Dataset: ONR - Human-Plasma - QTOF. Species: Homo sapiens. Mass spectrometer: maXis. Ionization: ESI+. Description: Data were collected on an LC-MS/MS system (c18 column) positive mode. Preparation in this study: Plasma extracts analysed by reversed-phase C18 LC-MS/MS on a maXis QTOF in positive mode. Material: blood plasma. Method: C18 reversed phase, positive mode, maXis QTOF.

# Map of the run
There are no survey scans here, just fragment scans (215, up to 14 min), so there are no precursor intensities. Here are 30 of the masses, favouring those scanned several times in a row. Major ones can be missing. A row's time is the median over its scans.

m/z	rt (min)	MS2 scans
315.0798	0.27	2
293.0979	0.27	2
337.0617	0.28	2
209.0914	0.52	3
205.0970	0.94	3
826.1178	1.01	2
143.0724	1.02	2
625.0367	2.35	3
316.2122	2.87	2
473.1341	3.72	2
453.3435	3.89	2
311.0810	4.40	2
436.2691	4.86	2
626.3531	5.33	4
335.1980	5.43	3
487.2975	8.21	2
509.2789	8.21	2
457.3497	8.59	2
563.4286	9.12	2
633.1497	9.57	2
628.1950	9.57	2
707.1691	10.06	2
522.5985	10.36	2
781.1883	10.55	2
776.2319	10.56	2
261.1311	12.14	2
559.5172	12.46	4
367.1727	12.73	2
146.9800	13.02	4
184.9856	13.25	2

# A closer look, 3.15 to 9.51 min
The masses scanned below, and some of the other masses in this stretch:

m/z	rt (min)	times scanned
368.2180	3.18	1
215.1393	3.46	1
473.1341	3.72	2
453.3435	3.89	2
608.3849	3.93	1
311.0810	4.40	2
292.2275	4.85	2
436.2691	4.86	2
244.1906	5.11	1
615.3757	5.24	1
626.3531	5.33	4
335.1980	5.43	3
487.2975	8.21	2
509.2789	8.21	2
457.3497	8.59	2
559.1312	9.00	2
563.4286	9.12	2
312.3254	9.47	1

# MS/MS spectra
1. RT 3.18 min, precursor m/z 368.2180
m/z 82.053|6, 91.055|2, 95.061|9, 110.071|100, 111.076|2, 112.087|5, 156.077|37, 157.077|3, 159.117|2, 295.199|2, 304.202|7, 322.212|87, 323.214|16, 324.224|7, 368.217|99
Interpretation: Ion C18H30N3O5+, likely [M+H]+ of C18H29N3O5; structure open. (p = 0.92).
Annotated peaks:
95.061 = C5H7N2+
110.071 = C5H8N3+
112.087 = C5H10N3+
156.077 = C6H10N3O2+
304.202 = C17H26N3O2+ (CH2O2 + H2O lost)
322.212 = C17H28N3O3+ (CH2O2 lost)
368.217 = C18H30N3O5+ precursor
Candidates for C18H29N3O5 [M+H]+, with the chance of each:
O=C(O)CCCCCCCCCCC(=O)NC(Cc1cnc[nH]1)C(=O)O (in silico) 0.21
none of these 0.79

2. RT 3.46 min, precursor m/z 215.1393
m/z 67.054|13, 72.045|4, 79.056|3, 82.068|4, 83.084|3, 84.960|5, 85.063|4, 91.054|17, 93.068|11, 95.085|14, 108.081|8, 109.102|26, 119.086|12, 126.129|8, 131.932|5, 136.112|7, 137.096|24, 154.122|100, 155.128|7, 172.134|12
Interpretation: Ion C10H19N2O3+, likely [M+H]+ of C10H18N2O3; structure open. (p = 0.91).
Annotated peaks:
67.054 = C5H7+
91.054 = C7H7+
95.085 = C7H11+
108.081 = C7H10N+
109.102 = C8H13+
119.086 = C9H11+
136.112 = C9H14N+ (CH5NO3 lost)
137.096 = C9H13O+ (CH6N2O2 lost)
154.122 = C9H16NO+ (CH3NO2 lost)
Candidates for C10H18N2O3 [M+H]+, with the chance of each:
Dethiobiotin, CC1NC(=O)NC1CCCCCC(=O)O 0.37
2-[1-[(carbamoylamino)methyl]cyclohexyl]acetic acid, NC(=O)NCC1(CC(=O)O)CCCCC1 0.04
none of these 0.59

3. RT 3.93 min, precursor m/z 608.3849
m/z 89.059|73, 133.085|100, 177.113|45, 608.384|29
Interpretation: Best structure, with high confidence: HO-PEG13-OH, OCCOCCOCCOCCOCCOCCOCCOCCOCCOCCOCCOCCOCCO (C26H54O14, [M+NH4]+). (p = 0.95). Class: Organooxygen compounds.
Annotated peaks:
89.059 = C4H9O2+ (piece *CCOCCO)
133.085 = C6H13O3+ (piece *CCOCCOCCO)
608.384 = C26H58NO14+ precursor
Candidates for C26H54O14 [M+NH4]+, with the chance of each:
HO-PEG13-OH, OCCOCCOCCOCCOCCOCCOCCOCCOCCOCCOCCOCCOCCO 0.95
none of these 0.05

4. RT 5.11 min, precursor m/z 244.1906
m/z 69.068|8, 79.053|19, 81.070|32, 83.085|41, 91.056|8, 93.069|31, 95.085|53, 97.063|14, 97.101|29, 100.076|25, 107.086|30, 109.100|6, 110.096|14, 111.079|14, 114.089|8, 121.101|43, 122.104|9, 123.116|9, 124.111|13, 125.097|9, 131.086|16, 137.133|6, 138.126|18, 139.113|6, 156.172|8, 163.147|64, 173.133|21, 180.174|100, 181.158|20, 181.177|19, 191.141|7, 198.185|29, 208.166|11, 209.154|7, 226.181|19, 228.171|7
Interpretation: The ion is C13H26NO3+. (p = 1.00). Class: Fatty Acyls.
Annotated peaks:
79.053 = C6H7+
81.070 = C6H9+
83.085 = C6H11+
93.069 = C7H9+
95.085 = C7H11+
97.101 = C7H13+
100.076 = C5H10NO+
107.086 = C8H11+
110.096 = C7H12N+
111.079 = C7H11O+
121.101 = C9H13+
123.116 = C9H15+
131.086 = C10H11+
137.133 = C10H17+
163.147 = C12H19+
173.133 = C13H17+
180.174 = C12H22N+ (CH2O2 + H2O lost)
181.158 = C12H21O+ (CH5NO2 lost)
198.185 = C12H24NO+ (CH2O2 lost)
209.154 = C13H21O2+ (H2O + NH3 lost)
226.181 = C13H24NO2+ (H2O lost)

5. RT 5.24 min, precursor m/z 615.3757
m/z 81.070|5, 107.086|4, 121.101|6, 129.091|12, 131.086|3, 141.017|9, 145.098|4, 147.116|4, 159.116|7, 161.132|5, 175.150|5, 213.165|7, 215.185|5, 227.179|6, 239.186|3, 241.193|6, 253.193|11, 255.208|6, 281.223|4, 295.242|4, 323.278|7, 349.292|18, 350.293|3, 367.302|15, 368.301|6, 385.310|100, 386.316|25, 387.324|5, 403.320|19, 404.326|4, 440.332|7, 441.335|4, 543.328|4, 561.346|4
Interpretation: Ion C32H55O11+, likely [M+H]+ of C32H54O11; structure open. (p = 0.92).
Annotated peaks:
81.070 = C6H9+
121.101 = C9H13+
129.091 = C7H13O2+
141.017 = C6H5O4+
147.116 = C11H15+
159.116 = C12H15+
161.132 = C12H17+
227.179 = C17H23+
295.242 = C22H31+
385.310 = C26H41O2+
387.324 = C26H43O2+
403.320 = C26H43O3+

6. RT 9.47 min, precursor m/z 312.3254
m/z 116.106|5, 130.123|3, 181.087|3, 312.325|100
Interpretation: The ion is C20H42NO+. (p = 0.95).
Annotated peaks:
116.106 = C6H14NO+
130.123 = C7H16NO+
312.325 = C20H42NO+ precursor
Candidates for C20H41NO [M+H]+, with the chance of each:
2,6-dimethyl-4-tetradecylmorpholine, CCCCCCCCCCCCCCN1CC(C)OC(C)C1 0.12
Icosanamide, CCCCCCCCCCCCCCCCCCCC(N)=O 0.04
N-tetradecylhexanamide, CCCCCCCCCCCCCCNC(=O)CCCCC 0.04
none of these 0.80

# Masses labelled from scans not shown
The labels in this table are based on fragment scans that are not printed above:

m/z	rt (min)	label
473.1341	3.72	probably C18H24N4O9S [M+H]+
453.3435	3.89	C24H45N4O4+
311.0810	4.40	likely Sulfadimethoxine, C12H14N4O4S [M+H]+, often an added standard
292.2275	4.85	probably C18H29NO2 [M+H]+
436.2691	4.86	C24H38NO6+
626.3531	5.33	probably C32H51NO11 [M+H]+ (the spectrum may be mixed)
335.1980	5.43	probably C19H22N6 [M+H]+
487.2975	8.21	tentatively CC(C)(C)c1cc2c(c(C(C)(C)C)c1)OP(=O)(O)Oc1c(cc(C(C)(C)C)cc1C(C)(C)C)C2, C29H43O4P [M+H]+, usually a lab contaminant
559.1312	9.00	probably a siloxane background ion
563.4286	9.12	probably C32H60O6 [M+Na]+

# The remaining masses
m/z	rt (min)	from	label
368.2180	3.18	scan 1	probably C18H29N3O5 [M+H]+
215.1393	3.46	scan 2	probably C10H18N2O3 [M+H]+
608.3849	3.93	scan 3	HO-PEG13-OH, C26H54O14 [M+NH4]+, usually a lab contaminant
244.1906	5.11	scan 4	C13H26NO3+
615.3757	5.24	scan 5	probably C32H54O11 [M+H]+
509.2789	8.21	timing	probably [M+Na]+ of the molecule that gives 487.2975 (C29H43O4P), usually a lab contaminant
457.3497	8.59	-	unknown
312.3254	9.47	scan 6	C20H42NO+

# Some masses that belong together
- At 8.21 min, 2 masses probably come from one molecule, tentatively CC(C)(C)c1cc2c(c(C(C)(C)C)c1)OP(=O)(O)Oc1c(cc(C(C)(C)C)cc1C(C)(C)C)C2 (C29H43O4P), usually a lab contaminant: 487.2975 [M+H]+ and 509.2789 [M+Na]+.